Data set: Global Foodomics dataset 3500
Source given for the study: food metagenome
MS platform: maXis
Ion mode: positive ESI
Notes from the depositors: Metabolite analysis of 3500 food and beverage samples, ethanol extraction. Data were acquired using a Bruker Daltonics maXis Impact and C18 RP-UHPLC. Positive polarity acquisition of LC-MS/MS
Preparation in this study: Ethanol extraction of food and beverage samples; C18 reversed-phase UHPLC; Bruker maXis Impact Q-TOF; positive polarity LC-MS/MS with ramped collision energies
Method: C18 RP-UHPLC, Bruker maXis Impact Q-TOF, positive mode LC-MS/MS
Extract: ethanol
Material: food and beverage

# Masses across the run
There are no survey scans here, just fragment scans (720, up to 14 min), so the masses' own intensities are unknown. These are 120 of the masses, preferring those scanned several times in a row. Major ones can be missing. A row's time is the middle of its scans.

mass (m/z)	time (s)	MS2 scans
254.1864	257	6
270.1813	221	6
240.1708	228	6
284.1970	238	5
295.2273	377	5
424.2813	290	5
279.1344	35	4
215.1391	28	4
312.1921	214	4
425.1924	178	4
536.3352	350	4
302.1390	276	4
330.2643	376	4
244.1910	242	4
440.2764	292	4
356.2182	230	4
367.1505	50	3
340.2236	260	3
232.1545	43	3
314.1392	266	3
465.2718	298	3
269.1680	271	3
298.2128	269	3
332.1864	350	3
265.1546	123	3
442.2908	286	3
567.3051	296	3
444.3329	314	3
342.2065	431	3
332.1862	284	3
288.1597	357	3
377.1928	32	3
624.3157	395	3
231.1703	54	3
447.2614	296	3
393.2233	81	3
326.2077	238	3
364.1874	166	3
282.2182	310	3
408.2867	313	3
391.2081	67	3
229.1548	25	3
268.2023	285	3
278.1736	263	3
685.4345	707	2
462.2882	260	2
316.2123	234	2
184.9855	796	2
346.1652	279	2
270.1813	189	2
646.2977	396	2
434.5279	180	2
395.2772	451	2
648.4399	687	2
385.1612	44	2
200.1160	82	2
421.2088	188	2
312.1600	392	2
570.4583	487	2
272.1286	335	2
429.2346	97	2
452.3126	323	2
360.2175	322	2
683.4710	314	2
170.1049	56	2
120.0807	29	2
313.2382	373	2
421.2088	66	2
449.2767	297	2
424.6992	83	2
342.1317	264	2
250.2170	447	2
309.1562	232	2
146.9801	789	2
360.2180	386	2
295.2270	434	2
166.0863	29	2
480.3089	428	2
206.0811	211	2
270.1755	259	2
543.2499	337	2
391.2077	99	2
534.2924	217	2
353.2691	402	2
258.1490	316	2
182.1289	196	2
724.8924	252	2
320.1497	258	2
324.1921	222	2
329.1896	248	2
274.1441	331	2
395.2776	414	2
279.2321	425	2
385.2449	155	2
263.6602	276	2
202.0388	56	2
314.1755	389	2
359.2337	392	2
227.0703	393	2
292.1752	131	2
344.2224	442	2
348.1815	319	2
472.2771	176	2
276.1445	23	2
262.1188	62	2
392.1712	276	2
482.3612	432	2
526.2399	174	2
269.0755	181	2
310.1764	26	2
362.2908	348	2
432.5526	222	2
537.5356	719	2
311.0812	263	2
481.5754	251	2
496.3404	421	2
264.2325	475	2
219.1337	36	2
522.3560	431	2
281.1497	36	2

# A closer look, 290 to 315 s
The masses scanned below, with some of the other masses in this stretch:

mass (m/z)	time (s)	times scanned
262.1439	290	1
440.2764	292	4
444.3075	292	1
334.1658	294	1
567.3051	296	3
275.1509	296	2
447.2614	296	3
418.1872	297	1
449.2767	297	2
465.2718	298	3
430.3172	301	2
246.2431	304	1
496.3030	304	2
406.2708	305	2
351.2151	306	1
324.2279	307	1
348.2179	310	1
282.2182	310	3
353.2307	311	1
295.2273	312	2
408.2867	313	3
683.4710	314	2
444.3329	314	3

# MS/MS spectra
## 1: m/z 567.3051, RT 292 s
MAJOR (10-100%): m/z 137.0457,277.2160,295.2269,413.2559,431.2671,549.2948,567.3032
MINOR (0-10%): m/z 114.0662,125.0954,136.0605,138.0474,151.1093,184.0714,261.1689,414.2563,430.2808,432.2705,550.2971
Losses from the precursor: H2O to 549.2948. Fragments with one fitting formula: 137.0457 C5H5N4O+. No formula scored well. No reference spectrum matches.

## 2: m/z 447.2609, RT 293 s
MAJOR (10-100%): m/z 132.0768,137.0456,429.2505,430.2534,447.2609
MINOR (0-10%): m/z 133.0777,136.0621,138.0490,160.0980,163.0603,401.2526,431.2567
Losses from the precursor: H2O to 429.2505. Candidate ion formulas, none certain: C23H35N4O5+ 0.68. Top candidate: [M+H]+ of C23H34N4O5. Under C23H35N4O5+: fragments: 429.2505 C23H33N4O4+, 163.0603 C6H11O5+, 137.0456 C5H5N4O+, 132.0768 C4H10N3O2+. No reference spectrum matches.

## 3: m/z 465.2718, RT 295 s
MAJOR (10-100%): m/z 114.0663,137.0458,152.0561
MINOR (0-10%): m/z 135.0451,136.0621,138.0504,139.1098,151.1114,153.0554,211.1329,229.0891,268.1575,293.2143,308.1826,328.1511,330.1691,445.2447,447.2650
Fragments with one fitting formula: 137.0458 C5H5N4O+, 114.0663 C4H8N3O+. No formula scored well. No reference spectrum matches.

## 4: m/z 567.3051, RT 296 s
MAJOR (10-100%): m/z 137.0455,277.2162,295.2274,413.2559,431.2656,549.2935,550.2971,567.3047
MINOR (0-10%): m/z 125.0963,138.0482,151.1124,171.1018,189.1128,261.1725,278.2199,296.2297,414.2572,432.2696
Losses from the precursor: H2O to 549.2935. Fragments with one fitting formula: 137.0455 C5H5N4O+. No formula scored well. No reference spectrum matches.

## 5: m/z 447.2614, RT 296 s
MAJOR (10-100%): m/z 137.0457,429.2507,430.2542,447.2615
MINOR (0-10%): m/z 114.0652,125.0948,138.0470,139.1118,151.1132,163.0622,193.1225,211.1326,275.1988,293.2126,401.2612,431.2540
Losses from the precursor: H2O to 429.2507. Fragments with one fitting formula: 137.0457 C5H5N4O+. No formula scored well. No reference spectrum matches.

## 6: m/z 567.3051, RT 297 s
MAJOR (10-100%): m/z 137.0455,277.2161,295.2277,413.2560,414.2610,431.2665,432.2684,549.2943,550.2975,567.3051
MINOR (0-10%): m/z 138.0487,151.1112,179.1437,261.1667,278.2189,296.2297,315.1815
Losses from the precursor: H2O to 549.2943. Fragments with one fitting formula: 137.0455 C5H5N4O+. No formula scored well. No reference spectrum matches.

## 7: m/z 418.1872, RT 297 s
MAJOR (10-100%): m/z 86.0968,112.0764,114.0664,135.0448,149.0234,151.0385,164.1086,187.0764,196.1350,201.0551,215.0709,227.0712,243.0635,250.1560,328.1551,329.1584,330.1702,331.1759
Fragments with one fitting formula: 114.0664 C4H8N3O+, 86.0968 C5H12N+. Commonly read as 86.0968 (leucine or isoleucine immonium), though other structures fit. No formula scored well. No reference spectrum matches.

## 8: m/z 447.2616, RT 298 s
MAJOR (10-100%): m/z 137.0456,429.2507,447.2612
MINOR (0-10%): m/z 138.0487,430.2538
Losses from the precursor: H2O to 429.2507. Fragments with one fitting formula: 137.0456 C5H5N4O+. Candidate ion formulas, none certain: C24H31N8O+ 0.12. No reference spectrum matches.

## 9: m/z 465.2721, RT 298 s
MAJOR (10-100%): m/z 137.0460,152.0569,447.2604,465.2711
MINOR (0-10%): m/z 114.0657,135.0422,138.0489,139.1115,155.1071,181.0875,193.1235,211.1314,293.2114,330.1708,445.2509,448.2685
Losses from the precursor: H2O to 447.2604. Fragments with one fitting formula: 137.0460 C5H5N4O+. No formula scored well. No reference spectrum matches.

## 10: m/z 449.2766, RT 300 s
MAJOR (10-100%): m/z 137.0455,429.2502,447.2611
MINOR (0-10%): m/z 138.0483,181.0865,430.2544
Fragments with one fitting formula: 137.0455 C5H5N4O+. Candidate ion formulas, none certain: C23H37N4O5+ 0.20. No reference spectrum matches.

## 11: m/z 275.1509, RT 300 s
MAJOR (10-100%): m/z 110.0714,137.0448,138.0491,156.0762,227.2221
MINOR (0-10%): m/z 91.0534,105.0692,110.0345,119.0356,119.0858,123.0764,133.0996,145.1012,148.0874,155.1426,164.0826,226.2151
Fragments with one fitting formula: 156.0762 C6H10N3O2+, 119.0858 C9H11+, 110.0714 C5H8N3+, 105.0692 C8H9+. Commonly read as 110.0714 (histidine immonium), though other structures fit. No formula scored well. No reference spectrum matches.

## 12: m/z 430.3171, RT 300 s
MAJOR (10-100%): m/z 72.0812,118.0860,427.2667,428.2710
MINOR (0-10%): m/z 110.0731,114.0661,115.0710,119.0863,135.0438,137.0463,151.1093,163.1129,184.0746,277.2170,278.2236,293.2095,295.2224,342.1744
Fragments with one fitting formula: 118.0860 C5H12NO2+, 114.0661 C4H8N3O+, 72.0812 C4H10N+. No formula scored well. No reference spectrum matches.

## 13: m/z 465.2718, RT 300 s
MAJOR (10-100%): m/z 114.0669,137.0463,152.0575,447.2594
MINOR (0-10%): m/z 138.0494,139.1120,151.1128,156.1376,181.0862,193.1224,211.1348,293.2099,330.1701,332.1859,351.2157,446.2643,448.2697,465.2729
Losses from the precursor: H2O to 447.2594. Fragments with one fitting formula: 139.1120 C9H15O+. Candidate ion formulas, none certain: C23H37N4O6+ 0.17. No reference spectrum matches.

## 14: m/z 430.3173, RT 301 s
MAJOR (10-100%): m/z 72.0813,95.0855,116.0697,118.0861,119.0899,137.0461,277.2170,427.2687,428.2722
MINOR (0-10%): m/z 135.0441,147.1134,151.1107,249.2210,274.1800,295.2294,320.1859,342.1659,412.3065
Ion formula probably C23H44NO6+. This spectrum alone may not be enough to confirm it. Much of the strong signal is not assigned to this ion.

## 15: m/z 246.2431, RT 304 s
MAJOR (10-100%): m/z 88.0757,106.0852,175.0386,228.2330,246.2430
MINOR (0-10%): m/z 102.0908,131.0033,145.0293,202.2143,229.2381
Composition C14H32NO2+; not identified further. This scan alone may not settle the call.

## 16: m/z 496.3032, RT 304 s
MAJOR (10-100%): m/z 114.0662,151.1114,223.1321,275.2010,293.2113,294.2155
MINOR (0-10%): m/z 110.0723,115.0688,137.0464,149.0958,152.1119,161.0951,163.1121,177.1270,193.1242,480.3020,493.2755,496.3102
Fragments with one fitting formula: 151.1114 C10H15O+, 114.0662 C4H8N3O+. No formula scored well. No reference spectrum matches.

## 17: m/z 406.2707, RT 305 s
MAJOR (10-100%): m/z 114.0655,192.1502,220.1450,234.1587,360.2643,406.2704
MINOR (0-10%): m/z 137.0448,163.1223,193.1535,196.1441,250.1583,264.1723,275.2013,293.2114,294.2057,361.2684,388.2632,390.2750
Losses from the precursor: CH2O2 to 360.2643. Fragments with one fitting formula: 163.1223 C10H15N2+. No formula scored well. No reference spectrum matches.

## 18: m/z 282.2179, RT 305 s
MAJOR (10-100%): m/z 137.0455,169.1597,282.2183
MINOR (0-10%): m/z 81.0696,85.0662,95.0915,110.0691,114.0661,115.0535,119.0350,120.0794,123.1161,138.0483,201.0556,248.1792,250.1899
Ion formula probably C15H28N3O2+. This scan alone may not settle the call. Much of the strong signal is not assigned to this ion.

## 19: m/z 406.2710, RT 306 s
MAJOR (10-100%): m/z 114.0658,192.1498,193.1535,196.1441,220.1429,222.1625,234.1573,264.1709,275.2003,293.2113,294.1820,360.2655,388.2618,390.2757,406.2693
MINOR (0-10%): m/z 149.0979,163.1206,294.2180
Losses from the precursor: CH2O2 to 360.2655. Candidate ion formulas, none certain: C22H36N3O4+ 0.53. Top candidate: [M+H]+ of C22H35N3O4. Under C22H36N3O4+: fragments: 360.2655 C21H34N3O2+, 294.2180 C16H28N3O2+, 293.2113 C18H29O3+, 275.2003 C18H27O2+, 264.1709 C14H22N3O2+, 196.1441 C10H18N3O+, 192.1498 C11H18N3+, 114.0658 C4H8N3O+. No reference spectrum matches.

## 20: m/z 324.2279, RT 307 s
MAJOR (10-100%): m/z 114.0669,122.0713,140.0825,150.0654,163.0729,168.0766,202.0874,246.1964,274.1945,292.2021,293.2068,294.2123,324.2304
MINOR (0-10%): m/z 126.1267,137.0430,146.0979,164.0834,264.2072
Ion formula probably C17H30N3O3+.
Peaks:
- 114.0669 C4H8N3O+
- 122.0713 C6H8N3+
- 126.1267 C8H16N+
- 140.0825 C6H10N3O+
- 150.0654 C7H8N3O+
- 163.0729 C8H9N3O+•
- 168.0766 C7H10N3O2+
- 246.1964 C15H24N3+
- 264.2072 C15H26N3O+
- 292.2021 C16H26N3O2+
- 324.2304 precursor

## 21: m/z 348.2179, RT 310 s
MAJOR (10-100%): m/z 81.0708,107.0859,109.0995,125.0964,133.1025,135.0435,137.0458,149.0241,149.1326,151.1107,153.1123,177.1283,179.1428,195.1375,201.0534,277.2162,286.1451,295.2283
Ion formula probably C20H30NO4+.
Peaks:
- 81.0708 C6H9+
- 107.0859 C8H11+
- 125.0964 C8H13O+
- 135.0435 C8H7O2+
- 149.0241 C8H5O3+
- 149.1326 C11H17+
- 151.1107 C10H15O+
- 177.1283 C12H17O+
- 179.1428 C12H19O+
- 195.1375 C12H19O2+
- 277.2162 C18H29O2+

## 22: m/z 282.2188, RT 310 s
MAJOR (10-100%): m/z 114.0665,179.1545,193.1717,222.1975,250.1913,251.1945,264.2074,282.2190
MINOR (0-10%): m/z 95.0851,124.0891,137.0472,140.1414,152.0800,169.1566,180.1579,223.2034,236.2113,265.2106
Likely formula C15H27N3O2 ([M+H]+, ion C15H28N3O2+).
Peaks:
- 114.0665 C4H8N3O+
- 179.1545 C11H19N2+
- 236.2113 C14H26N3+
- 250.1913 C14H24N3O+
- 264.2074 C15H26N3O+
- 282.2190 precursor

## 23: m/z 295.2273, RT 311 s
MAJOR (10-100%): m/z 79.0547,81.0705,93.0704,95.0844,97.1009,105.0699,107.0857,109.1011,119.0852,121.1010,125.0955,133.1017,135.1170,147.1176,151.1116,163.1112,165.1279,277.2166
Composition C18H31O3+; not identified further.
Peaks:
- 79.0547 C6H7+
- 81.0705 C6H9+
- 93.0704 C7H9+
- 97.1009 C7H13+
- 105.0699 C8H9+
- 107.0857 C8H11+
- 109.1011 C8H13+
- 119.0852 C9H11+
- 121.1010 C9H13+
- 125.0955 C8H13O+
- 133.1017 C10H13+
- 135.1170 C10H15+
- 147.1176 C11H15+
- 151.1116 C10H15O+
- 163.1112 C11H15O+
- 165.1279 C11H17O+
- 277.2166 C18H29O2+

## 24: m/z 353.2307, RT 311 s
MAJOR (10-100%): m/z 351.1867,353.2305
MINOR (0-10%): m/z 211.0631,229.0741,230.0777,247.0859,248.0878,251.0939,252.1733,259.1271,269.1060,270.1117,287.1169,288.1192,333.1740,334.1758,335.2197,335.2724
Ion formula probably C18H34NaO5+. This scan alone may not settle the call.

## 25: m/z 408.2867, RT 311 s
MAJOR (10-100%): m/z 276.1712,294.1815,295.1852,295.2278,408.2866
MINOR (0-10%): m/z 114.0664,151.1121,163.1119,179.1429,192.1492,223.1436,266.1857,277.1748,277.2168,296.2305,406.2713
Fragments with one fitting formula: 151.1121 C10H15O+, 114.0664 C4H8N3O+. Candidate ion formulas, none certain: C22H38N3O4+ 0.14. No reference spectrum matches.

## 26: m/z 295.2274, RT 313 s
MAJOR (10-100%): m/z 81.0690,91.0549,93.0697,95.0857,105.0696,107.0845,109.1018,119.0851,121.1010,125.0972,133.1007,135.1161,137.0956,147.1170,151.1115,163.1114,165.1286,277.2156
Composition C18H31O3+; not identified further.
Peaks:
- 81.0690 C6H9+
- 91.0549 C7H7+
- 93.0697 C7H9+
- 95.0857 C7H11+
- 105.0696 C8H9+
- 109.1018 C8H13+
- 119.0851 C9H11+
- 121.1010 C9H13+
- 133.1007 C10H13+
- 135.1161 C10H15+
- 137.0956 C9H13O+
- 147.1170 C11H15+
- 151.1115 C10H15O+
- 163.1114 C11H15O+
- 277.2156 C18H29O2+

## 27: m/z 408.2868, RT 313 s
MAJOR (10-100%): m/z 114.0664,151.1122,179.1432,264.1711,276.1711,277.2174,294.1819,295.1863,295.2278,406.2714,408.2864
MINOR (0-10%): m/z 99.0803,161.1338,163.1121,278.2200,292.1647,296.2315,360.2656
Fragments with one fitting formula: 163.1121 C11H15O+, 151.1122 C10H15O+, 114.0664 C4H8N3O+, 99.0803 C6H11O+. Candidate ion formulas, none certain: C20H43NO5P+ 0.20. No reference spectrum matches.

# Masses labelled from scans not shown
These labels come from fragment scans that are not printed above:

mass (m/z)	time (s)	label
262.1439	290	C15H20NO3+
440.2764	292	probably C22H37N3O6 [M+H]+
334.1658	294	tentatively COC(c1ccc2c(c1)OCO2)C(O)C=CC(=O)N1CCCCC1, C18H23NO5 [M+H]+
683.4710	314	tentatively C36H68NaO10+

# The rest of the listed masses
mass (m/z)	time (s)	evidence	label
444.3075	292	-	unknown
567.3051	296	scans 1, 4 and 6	unknown
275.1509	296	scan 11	unknown
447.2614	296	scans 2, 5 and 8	unknown
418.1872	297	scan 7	unknown
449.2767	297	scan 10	unknown
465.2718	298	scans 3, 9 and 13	unknown
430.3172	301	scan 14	tentatively C23H44NO6+ (the spectrum may be mixed)
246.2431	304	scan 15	probably C14H32NO2+
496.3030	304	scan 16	unknown
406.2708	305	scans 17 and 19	unknown
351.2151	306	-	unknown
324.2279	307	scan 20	tentatively C17H30N3O3+
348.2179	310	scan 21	tentatively C20H30NO4+
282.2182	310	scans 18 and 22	probably C15H27N3O2 [M+H]+
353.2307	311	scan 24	tentatively C18H34NaO5+
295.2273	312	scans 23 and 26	C18H31O3+
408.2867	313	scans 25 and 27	unknown
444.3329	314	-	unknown